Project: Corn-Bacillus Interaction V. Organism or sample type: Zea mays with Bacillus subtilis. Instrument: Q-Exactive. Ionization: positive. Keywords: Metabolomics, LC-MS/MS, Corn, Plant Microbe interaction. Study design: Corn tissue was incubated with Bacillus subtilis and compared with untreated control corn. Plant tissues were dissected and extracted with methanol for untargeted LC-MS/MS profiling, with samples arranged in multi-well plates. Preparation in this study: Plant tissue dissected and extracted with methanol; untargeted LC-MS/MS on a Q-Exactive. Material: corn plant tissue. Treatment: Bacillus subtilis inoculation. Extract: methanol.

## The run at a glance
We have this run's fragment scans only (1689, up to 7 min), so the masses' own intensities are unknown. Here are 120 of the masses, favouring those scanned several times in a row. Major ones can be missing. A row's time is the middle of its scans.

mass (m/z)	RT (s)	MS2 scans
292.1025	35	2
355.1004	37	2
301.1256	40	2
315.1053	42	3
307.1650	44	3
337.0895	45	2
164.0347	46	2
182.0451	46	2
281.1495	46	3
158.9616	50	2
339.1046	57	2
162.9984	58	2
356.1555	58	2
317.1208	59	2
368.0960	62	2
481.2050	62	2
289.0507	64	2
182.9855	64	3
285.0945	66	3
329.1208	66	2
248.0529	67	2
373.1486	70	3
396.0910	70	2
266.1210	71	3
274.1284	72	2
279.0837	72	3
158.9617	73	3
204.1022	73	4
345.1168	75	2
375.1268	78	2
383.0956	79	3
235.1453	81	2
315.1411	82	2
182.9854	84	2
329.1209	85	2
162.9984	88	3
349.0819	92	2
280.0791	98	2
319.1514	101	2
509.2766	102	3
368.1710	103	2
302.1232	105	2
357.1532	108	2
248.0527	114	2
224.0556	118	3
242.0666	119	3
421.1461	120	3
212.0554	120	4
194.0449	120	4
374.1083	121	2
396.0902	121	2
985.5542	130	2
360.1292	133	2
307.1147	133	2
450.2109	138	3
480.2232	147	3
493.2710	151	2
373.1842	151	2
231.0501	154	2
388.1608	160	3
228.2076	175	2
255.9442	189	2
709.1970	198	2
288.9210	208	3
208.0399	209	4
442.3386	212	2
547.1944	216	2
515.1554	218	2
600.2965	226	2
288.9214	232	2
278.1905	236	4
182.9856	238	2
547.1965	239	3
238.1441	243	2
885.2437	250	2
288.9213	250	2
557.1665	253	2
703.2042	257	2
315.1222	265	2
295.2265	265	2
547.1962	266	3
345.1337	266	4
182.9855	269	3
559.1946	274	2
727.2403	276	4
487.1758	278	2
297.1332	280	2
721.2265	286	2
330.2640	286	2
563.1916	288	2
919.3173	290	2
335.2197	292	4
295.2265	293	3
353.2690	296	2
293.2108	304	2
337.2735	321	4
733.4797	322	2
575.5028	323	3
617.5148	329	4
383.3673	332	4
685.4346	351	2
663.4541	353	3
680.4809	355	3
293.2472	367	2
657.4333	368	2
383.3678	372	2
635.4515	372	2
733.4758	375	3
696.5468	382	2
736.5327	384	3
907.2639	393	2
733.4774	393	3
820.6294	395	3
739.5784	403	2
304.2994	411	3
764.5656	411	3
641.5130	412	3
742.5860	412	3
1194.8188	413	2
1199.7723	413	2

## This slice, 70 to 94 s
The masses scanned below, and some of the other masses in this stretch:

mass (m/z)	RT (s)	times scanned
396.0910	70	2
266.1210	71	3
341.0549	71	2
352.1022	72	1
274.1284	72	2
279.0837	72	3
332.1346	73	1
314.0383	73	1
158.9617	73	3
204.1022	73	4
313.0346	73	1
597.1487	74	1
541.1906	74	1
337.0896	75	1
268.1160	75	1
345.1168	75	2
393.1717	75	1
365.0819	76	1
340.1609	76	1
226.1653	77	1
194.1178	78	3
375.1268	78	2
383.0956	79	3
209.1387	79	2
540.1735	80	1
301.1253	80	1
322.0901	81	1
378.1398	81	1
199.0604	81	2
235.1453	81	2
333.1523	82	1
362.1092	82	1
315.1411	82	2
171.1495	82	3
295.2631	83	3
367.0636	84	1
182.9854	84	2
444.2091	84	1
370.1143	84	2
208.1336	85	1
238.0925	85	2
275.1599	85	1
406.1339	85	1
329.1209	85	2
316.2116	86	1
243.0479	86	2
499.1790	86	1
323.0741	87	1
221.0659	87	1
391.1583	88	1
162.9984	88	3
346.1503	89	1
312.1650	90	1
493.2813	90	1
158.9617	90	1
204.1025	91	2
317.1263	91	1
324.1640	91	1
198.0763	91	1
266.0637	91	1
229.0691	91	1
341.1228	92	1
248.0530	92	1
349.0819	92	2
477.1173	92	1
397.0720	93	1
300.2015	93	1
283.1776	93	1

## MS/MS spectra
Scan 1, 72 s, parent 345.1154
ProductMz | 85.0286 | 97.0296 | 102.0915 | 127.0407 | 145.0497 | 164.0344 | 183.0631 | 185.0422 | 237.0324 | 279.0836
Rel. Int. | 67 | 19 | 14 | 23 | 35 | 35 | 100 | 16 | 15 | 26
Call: Tentative composition C13H22NaO9+. A better scan would help confirm this.
Peak assignments: 85.0286: C4H5O2+ | 145.0497: C6H9O4+ | 183.0631: C7H12NaO4+ (C6H10O5 lost) | 185.0422: C6H10NaO5+ (C7H12O4 lost)

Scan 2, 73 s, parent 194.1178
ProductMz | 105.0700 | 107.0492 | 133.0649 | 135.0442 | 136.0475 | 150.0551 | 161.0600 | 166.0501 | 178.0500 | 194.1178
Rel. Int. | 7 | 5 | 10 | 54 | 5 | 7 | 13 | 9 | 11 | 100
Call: Ion C11H16NO2+, likely [M+H]+ of C11H15NO2; structure open.
Peak assignments: 105.0700: C8H9+ (C3H7NO2 lost) | 107.0492: C7H7O+ (C4H9NO lost) | 133.0649: C9H9O+ (C2H7NO lost) | 135.0442: C8H7O2+ (C3H9N lost) | 150.0551: C8H8NO2+ (C3H8 lost) | 194.1178: precursor

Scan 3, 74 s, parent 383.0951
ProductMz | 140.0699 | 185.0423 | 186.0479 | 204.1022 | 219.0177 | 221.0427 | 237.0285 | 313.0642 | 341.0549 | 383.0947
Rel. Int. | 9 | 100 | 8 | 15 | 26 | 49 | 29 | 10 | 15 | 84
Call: [M+Na]+ of C15H20O10; probably Benzoic acid + 1O, 2MeO, O-Hex, COc1cc(C(=O)OC2OC(CO)C(O)C(O)C2O)cc(OC)c1O or a near isomer.
Peak assignments: 185.0423: C6H10NaO5+ (C9H10O5 lost) | 221.0427: C9H10NaO5+ (C6H10O5 lost) | 383.0947: precursor
Chance of each structure for C15H20O10 [M+Na]+: Benzoic acid + 1O, 2MeO, O-Hex, COc1cc(C(=O)OC2OC(CO)C(O)C(O)C2O)cc(OC)c1O, p=0.06 | Glucosyringic acid, COc1cc(C(=O)O)cc(OC)c1OC1OC(CO)C(O)C(O)C1O, p=0.05 | COc1cc(C(=O)OC2OC(CO)C(O)C(O)C2O)cc(O)c1OC, p=0.03 | something else, p=0.86

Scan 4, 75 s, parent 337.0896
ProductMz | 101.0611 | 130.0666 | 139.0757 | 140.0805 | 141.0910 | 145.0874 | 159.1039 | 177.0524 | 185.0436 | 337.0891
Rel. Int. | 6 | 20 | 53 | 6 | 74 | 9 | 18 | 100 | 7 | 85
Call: Ion C14H18NaO8+, likely [M+Na]+ of C14H18O8; structure open. A better scan would help confirm this.
Peak assignments: 139.0757: C8H11O2+ (C6H7NaO6 lost) | 141.0910: C8H13O2+ (C6H5NaO6 lost) | 177.0524: C8H10NaO3+ (C6H8O5 lost) | 185.0436: C8H9O5+ (C6H9NaO3 lost) | 337.0891: precursor

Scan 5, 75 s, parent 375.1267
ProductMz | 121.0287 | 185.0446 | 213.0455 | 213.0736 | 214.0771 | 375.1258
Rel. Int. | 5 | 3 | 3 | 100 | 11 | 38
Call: Tentative composition C14H24NaO10+.
Peak assignments: 121.0287: C7H5O2+ | 213.0736: C8H14NaO5+ (C6H10O5 lost) | 375.1258: precursor

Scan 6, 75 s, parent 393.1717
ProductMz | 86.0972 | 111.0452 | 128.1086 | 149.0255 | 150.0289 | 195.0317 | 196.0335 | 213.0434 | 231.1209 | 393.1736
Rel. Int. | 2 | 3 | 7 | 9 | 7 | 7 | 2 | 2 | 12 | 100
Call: By mass alone: 86.0972 C5H12N+. No confident formula. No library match.

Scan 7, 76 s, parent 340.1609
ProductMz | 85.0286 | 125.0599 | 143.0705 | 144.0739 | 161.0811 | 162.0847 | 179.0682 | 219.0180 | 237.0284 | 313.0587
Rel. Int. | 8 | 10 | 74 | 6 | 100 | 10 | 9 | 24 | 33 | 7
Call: Ion C13H26NO9+, likely [M+NH4]+ of C13H22O9; structure open.
Peak assignments: 85.0286: C4H5O2+ | 125.0599: C7H9O2+ | 143.0705: C7H11O3+ (C6H15NO6 lost) | 161.0811: C7H13O4+ (C6H13NO5 lost)

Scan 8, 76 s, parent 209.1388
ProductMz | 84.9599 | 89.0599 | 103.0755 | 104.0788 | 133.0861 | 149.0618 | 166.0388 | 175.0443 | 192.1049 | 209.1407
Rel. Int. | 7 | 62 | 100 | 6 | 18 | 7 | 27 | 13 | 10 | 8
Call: [M+H]+ of C9H20O5; best candidate, uncertain: COCCOCCOCCOCCO.
Peak assignments: 89.0599: C4H9O2+ (C5H12O3 lost) | 103.0755: C5H11O2+ (C4H10O3 lost) | 133.0861: C6H13O3+ (C3H8O2 lost) | 209.1407: precursor
Chance of each structure for C9H20O5 [M+H]+: COCCOCCOCCOCCO, p=0.52 | something else, p=0.48

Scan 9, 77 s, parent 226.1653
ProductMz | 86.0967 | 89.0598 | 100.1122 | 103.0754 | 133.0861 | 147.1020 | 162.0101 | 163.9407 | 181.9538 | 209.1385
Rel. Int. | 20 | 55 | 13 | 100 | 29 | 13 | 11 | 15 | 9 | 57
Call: Comes out with scan 8, and the two masses fit one molecule, C9H20O5, as [M+H]+ there and [M+NH4]+ here. The ion is then C9H24NO5+.
Peak assignments: 89.0598: C4H9O2+ | 103.0754: C5H11O2+ | 133.0861: C6H13O3+ | 147.1020: C7H15O3+ | 209.1385: C9H21O5+ (NH3 lost)

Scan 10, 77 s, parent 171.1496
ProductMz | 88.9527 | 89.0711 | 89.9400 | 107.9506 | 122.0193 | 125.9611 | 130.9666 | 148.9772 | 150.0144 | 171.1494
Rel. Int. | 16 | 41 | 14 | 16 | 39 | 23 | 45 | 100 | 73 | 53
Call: Tentative composition C9H19N2O+. A better scan would help confirm this. Much of the strong signal is not assigned to this ion.

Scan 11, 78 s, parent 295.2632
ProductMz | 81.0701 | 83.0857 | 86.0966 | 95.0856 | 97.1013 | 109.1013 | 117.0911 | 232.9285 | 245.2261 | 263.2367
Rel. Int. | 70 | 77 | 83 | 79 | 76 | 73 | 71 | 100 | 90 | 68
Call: Mass differences fit CH4O to 263.2367. By mass alone: 117.0911 C6H13O2+, 109.1013 C8H13+, 97.1013 C7H13+, 95.0856 C7H11+, 86.0966 C5H12N+, 83.0857 C6H11+, 81.0701 C6H9+. No confident formula. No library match.

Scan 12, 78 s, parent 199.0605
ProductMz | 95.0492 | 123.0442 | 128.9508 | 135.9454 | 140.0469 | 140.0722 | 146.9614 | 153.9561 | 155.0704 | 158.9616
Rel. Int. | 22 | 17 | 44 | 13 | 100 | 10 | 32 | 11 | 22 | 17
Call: [M+H]+ of C9H10O5; a weak lead is Syringic acid, COc1cc(C(=O)O)cc(OC)c1O or something close to it.
Peak assignments: 95.0492: C6H7O+ (C3H4O4 lost) | 123.0442: C7H7O2+ (C2H4O3 lost) | 140.0469: C7H8O3+• | 155.0704: C8H11O3+ (CO2 lost)
Chance of each structure for C9H10O5 [M+H]+: Syringic acid, COc1cc(C(=O)O)cc(OC)c1O, p=0.42 | 3-Hydroxy-4,5-dimethoxybenzoic acid, COc1cc(C(=O)O)cc(O)c1OC, p=0.18 | something else, p=0.40

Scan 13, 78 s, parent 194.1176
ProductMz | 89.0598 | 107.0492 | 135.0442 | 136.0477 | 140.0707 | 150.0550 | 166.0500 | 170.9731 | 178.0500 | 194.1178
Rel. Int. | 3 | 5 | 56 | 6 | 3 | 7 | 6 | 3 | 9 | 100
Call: Ion C11H16NO2+, likely [M+H]+ of C11H15NO2; structure open.
Peak assignments: 107.0492: C7H7O+ (C4H9NO lost) | 135.0442: C8H7O2+ (C3H9N lost) | 140.0707: C7H10NO2+ (C4H6 lost) | 150.0550: C8H8NO2+ (C3H8 lost) | 194.1178: precursor

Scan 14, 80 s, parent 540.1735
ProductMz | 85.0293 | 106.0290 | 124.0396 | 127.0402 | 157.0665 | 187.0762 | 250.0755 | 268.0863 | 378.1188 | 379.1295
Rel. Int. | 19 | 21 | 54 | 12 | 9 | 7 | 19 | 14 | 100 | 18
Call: Mass differences fit C6H10O5 to 378.1188. By mass alone: 124.0396 C6H6NO2+, 85.0293 C4H5O2+. No confident formula. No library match.

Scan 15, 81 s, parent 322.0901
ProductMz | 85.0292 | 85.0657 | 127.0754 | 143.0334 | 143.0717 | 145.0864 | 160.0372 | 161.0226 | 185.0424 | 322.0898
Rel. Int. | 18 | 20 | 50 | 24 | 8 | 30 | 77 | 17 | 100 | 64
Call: Ion C13H17NNaO7+, likely [M+Na]+ of C13H17NO7; structure open.
Peak assignments: 85.0292: C4H5O2+ | 85.0657: C5H9O+ | 127.0754: C7H11O2+ (C6H6NNaO5 lost) | 143.0334: C6H7O4+ (C7H10NNaO3 lost) | 145.0864: C7H13O3+ (C6H4NNaO4 lost) | 160.0372: C7H7NNaO2+ (C6H10O5 lost) | 161.0226: C9H5O3+ | 185.0424: C6H10NaO5+ (C7H7NO2 lost) | 322.0898: precursor
Chance of each structure for C13H17NO7 [M+Na]+: anthraniloyl-O-glucose, Nc1ccccc1C(=O)OC1OC(CO)C(O)C(O)C1O, p=0.35 | O=C(Nc1ccccc1)OC1OC(CO)C(O)C(O)C1O, p=0.08 | something else, p=0.57

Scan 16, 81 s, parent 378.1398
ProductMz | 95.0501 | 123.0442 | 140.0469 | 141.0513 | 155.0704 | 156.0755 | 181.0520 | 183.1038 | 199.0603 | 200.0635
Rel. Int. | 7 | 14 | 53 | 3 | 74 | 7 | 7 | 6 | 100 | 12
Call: Appears at about the same time as scan 3, and together they fit one molecule, C15H20O10, as [M+Na]+ there and [M+NH4]+ here. From this scan alone: [M+NH4]+ of C15H20O10: Glucosyringic acid, COc1cc(C(=O)O)cc(OC)c1OC1OC(CO)C(O)C(O)C1O, or an isomer much like it.
Peak assignments: 95.0501: C6H7O+ | 123.0442: C7H7O2+ | 140.0469: C7H8O3+• | 155.0704: C8H11O3+ | 199.0603: C9H11O5+ (C6H13NO5 lost)
Chance of each structure for C15H20O10 [M+NH4]+: Glucosyringic acid, COc1cc(C(=O)O)cc(OC)c1OC1OC(CO)C(O)C(O)C1O, p=0.40 | Benzoic acid + 1O, 2MeO, O-Hex, COc1cc(C(=O)OC2OC(CO)C(O)C(O)C2O)cc(OC)c1O, p=0.12 | something else, p=0.48

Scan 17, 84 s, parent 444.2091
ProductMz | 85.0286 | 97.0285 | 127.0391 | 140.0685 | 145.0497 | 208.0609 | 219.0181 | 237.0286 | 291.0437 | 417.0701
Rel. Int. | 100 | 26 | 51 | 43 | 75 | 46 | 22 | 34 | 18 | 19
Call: Composition C17H34NO12+; not identified further.
Peak assignments: 85.0286: C4H5O2+ | 97.0285: C5H5O2+ | 127.0391: C6H7O3+ | 145.0497: C6H9O4+ | 208.0609: C10H10NO4+

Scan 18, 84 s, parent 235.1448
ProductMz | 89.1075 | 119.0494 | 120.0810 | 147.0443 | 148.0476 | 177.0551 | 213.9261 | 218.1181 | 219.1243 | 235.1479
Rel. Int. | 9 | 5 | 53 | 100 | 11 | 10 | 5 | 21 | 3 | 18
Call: [M+H]+ of C13H18N2O2. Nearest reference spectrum Coumaroyl putrescin, O=C(C=Cc1ccc(O)cc1)NCCCCN; the fit is partial, so an isomer is as likely.
Peak assignments: 89.1075: C4H13N2+ (C9H6O2 lost) | 119.0494: C8H7O+ (C5H12N2O lost) | 147.0443: C9H7O2+ (C4H12N2 lost) | 218.1181: C13H16NO2+ (NH3 lost)

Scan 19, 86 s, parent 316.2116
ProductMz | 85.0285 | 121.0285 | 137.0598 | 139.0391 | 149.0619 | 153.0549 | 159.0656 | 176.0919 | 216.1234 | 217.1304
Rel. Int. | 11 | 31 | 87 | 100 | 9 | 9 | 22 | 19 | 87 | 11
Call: By mass alone: 85.0285 C4H5O2+. No confident formula. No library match.

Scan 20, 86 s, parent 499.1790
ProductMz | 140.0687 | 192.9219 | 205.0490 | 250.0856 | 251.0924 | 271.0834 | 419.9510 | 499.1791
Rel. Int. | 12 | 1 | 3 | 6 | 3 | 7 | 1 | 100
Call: No confident formula. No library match.

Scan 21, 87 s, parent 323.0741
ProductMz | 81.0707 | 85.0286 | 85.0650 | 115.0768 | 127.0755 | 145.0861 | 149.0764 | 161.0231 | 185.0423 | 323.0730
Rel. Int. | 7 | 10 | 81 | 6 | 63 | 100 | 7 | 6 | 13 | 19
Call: [M+Na]+ of C13H16O8; a weak lead is Benzoic acid + 1O, O-Hex, O=C(O)c1ccccc1OC1OC(CO)C(O)C(O)C1O or something close to it.
Peak assignments: 81.0707: C6H9+ | 85.0286: C4H5O2+ | 85.0650: C5H9O+ | 127.0755: C7H11O2+ (C6H5NaO6 lost) | 145.0861: C7H13O3+ (C6H3NaO5 lost) | 161.0231: C9H5O3+ | 185.0423: C6H10NaO5+ (C7H6O3 lost) | 323.0730: precursor

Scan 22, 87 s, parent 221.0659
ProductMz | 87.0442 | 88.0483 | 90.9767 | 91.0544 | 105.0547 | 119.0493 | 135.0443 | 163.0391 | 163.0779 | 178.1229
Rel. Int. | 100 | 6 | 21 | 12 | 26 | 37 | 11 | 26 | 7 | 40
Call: Tentative composition C8H13O7+. Another ion of the same compound would help confirm this.
Peak assignments: 87.0442: C4H7O2+ (C4H6O5 lost) | 91.0544: C7H7+ | 105.0547: C4H9O3+ (C4H4O4 lost)

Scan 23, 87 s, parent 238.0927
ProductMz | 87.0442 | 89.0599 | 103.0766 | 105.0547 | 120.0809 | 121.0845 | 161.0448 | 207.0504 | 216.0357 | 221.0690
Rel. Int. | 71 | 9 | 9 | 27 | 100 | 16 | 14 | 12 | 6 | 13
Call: Ion C8H16NO7+, likely [M+NH4]+ of C8H12O7; structure open.

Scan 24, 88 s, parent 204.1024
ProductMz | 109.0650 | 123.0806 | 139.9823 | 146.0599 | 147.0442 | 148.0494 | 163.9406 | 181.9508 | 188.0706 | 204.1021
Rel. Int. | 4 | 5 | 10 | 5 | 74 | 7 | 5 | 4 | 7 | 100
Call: Tentative composition C12H14NO2+.
Peak assignments: 109.0650: C7H9O+ (C5H5NO lost) | 123.0806: C8H11O+ (C4H3NO lost) | 146.0599: C9H8NO+ (C3H6O lost) | 147.0442: C9H7O2+ (C3H7N lost) | 188.0706: C11H10NO2+ (CH4 lost) | 204.1021: precursor

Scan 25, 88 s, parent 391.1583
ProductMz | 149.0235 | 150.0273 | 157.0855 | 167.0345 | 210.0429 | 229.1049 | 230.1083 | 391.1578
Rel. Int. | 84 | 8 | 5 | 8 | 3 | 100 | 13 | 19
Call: Tentative composition C15H28NaO10+.
Peak assignments: 149.0235: C8H5O3+ | 157.0855: C8H13O3+ | 167.0345: C8H7O4+ | 229.1049: C9H18NaO5+ (C6H10O5 lost) | 391.1578: precursor

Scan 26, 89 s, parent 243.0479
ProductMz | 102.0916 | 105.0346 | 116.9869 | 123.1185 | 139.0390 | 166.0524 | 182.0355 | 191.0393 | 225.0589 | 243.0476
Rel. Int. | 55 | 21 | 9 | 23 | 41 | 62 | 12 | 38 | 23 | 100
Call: Appears at about the same time as scan 23, and the two masses fit one molecule, C8H12O7, as [M+NH4]+ there and [M+Na]+ here. Going by this scan only: No confident formula. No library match.

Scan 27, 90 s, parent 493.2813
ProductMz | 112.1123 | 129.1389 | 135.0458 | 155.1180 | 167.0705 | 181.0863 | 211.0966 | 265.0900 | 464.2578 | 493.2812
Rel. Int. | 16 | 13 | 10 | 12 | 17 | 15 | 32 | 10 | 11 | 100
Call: [M+H]+ of C28H36N4O4; a weak lead is O=C1C2c3cc(ccc3OC2c2ccc(O)cc2)C2CC(O)=NCCCN1CCCCNCCCN2 or something close to it. A better scan would help confirm this.
Peak assignments: 112.1123: C7H14N+ | 129.1389: C7H17N2+ | 155.1180: C8H15N2O+ | 167.0705: C9H11O3+ | 181.0863: C10H13O3+ | 211.0966: C11H15O4+ | 265.0900: C20H11N+• | 493.2812: precursor
Chance of each structure for C28H36N4O4 [M+H]+: O=C1C2c3cc(ccc3OC2c2ccc(O)cc2)C2CC(O)=NCCCN1CCCCNCCCN2, p=0.38 | O=C1CC2NCCCNCCCCN(CCCN1)C(=O)C1c3c(cccc32)OC1c1ccc(O)cc1, p=0.11 | O=C1CC2NCCCNCCCCN(CCCN1)C(=O)C=Cc1ccc(O)c(c1)Oc1ccc2cc1, p=0.05 | something else, p=0.46

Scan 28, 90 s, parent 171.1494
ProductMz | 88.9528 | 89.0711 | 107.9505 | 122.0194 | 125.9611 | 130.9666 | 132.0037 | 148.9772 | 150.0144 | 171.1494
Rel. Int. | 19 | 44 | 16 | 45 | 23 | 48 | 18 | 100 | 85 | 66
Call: Tentative composition C9H19N2O+. May be an in-source fragment. Much of the strong signal is not assigned to this ion.

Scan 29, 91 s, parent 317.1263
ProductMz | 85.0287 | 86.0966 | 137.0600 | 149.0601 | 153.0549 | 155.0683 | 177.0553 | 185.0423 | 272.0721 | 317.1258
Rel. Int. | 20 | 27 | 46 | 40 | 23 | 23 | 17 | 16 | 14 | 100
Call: By mass alone: 153.0549 C8H9O3+, 86.0966 C5H12N+, 85.0287 C4H5O2+. No confident formula. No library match.

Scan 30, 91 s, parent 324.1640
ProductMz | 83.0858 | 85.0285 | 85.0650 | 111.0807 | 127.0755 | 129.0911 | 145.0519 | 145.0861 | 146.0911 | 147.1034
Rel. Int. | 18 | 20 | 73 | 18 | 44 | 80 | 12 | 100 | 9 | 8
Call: By mass alone: 145.0861 C7H13O3+, 129.0911 C7H13O2+, 127.0755 C7H11O2+, 111.0807 C7H11O+, 85.0650 C5H9O+, 85.0285 C4H5O2+, 83.0858 C6H11+. Candidate ion formulas, none certain: C17H26NO3S+ 0.28; C13H26NO8+ 0.21. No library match.

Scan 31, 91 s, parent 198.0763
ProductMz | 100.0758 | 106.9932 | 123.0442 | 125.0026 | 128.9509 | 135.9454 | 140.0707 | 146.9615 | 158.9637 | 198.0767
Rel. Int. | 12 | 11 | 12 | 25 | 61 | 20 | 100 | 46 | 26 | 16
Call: Tentative composition C9H12NO4+. A better scan would help confirm this. Much of the strong signal is not assigned to this ion.

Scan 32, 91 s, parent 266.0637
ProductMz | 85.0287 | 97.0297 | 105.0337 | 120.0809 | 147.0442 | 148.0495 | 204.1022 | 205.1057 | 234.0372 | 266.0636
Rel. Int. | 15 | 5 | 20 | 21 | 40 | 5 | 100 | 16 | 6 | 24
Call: Tentative composition C10H13NNaO6+. Another ion of the same compound would help confirm this.

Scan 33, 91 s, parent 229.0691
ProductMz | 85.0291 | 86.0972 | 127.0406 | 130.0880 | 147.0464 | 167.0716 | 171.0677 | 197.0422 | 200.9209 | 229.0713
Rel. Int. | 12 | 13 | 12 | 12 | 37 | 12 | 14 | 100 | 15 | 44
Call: Mass differences fit CH4O to 197.0422. By mass alone: 85.0291 C4H5O2+. No confident formula. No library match.

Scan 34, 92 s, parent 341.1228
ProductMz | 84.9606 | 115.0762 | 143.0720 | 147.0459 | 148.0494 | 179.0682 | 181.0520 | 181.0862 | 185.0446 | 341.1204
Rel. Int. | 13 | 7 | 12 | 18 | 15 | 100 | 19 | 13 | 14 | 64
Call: Ion C14H22NaO8+, likely [M+Na]+ of C14H22O8; structure open. A better scan would help confirm this.
Peak assignments: 115.0762: C6H11O2+ | 179.0682: C8H12NaO3+ (C6H10O5 lost) | 181.0862: C10H13O3+ (C4H9NaO5 lost) | 185.0446: C8H9O5+ (C6H13NaO3 lost) | 341.1204: precursor

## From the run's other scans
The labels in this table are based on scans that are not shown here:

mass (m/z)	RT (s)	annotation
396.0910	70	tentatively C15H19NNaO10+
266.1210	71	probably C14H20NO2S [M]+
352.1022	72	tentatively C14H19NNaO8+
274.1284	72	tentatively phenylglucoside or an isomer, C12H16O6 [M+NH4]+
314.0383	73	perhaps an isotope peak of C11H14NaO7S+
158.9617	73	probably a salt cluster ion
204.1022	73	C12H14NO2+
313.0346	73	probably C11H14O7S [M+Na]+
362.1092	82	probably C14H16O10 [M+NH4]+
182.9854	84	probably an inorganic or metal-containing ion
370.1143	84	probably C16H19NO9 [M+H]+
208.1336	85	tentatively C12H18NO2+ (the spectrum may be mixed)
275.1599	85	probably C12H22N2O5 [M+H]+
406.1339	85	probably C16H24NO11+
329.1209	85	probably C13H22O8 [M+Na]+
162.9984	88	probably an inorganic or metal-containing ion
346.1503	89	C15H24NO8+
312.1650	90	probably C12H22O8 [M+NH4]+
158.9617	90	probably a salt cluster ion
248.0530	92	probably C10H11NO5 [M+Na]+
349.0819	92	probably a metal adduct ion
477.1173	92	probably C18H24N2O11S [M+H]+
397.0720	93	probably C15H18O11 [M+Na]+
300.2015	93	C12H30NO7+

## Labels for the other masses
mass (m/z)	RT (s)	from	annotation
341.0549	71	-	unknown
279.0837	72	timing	probably [M+Na]+ of the molecule that gives 274.1284 (tentatively phenylglucoside or an isomer)
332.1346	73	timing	probably [M+NH4]+ of the molecule that gives 337.0896 (C14H18O8)
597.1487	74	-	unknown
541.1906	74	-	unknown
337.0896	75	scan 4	probably C14H18O8 [M+Na]+
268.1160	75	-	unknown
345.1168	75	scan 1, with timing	probably [M+Na]+ of the molecule that gives 340.1609 (C13H22O9)
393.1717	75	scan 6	unknown
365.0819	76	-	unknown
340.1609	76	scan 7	probably C13H22O9 [M+NH4]+
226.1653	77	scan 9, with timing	probably [M+NH4]+ of the molecule that gives 209.1387 (tentatively COCCOCCOCCOCCO), usually a lab contaminant
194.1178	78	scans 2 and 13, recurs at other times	probably C11H15NO2 [M+H]+ (perhaps background, or a peak's tail)
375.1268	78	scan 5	tentatively C14H24NaO10+
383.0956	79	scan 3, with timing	likely Benzoic acid + 1O, 2MeO, O-Hex or an isomer, C15H20O10 [M+Na]+, though it may just be [M+Na]+ of the molecule that gives 378.1398 (Glucosyringic acid or an isomer)
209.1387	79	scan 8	tentatively COCCOCCOCCOCCO, C9H20O5 [M+H]+, usually a lab contaminant
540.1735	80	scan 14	unknown
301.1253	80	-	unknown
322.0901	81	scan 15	probably C13H17NO7 [M+Na]+
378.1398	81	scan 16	Glucosyringic acid or an isomer, C15H20O10 [M+NH4]+
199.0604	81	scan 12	tentatively Syringic acid or an isomer, C9H10O5 [M+H]+
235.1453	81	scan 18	tentatively Coumaroyl putrescin or an isomer, C13H18N2O2 [M+H]+
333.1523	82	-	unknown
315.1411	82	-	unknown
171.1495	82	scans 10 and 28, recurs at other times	tentatively C9H19N2O+ (the spectrum may be mixed) (perhaps background, or a peak's tail)
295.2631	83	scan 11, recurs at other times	unknown (perhaps background, or a peak's tail)
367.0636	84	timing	probably [M+Na]+ of the molecule that gives 362.1092 (C14H16O10)
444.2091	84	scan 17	C17H34NO12+
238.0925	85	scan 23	probably C8H12O7 [M+NH4]+
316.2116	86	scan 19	unknown
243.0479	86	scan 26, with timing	probably [M+Na]+ of the molecule that gives 238.0925 (C8H12O7)
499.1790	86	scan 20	unknown
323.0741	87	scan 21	tentatively Benzoic acid + 1O, O-Hex or an isomer, C13H16O8 [M+Na]+
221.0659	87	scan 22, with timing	probably [M+H]+ of the molecule that gives 238.0925 (C8H12O7)
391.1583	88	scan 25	tentatively C15H28NaO10+
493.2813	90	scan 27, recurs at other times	tentatively O=C1C2c3cc(ccc3OC2c2ccc(O)cc2)C2CC(O)=NCCCN1CCCCNCCCN2 or an isomer, C28H36N4O4 [M+H]+ (perhaps background, or a peak's tail)
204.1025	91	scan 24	tentatively C12H14NO2+
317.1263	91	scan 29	unknown
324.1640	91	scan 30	unknown
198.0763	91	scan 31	tentatively C9H12NO4+ (the spectrum may be mixed)
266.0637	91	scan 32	tentatively C10H13NNaO6+
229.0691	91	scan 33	unknown
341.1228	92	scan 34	probably C14H22O8 [M+Na]+
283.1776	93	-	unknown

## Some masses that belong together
- At 72 s, 2 masses probably come from one molecule, tentatively phenylglucoside or an isomer (C12H16O6): 274.1284 [M+NH4]+ and 279.0837 [M+Na]+.
- At 75 s, 2 masses probably come from one molecule, C14H18O8: 337.0896 [M+Na]+ and 332.1346 [M+NH4]+.
- At 76 s, 2 masses probably come from one molecule, C13H22O9: 340.1609 [M+NH4]+ and 345.1168 [M+Na]+.
- At 79 s, 2 masses probably come from one molecule, tentatively COCCOCCOCCOCCO (C9H20O5), usually a lab contaminant: 209.1387 [M+H]+ and 226.1653 [M+NH4]+.
- At 82 s, 2 masses probably come from one molecule, C14H16O10: 362.1092 [M+NH4]+ and 367.0636 [M+Na]+.
- At 85 s, 3 masses probably come from one molecule, C8H12O7: 238.0925 [M+NH4]+, 221.0659 [M+H]+ and 243.0479 [M+Na]+.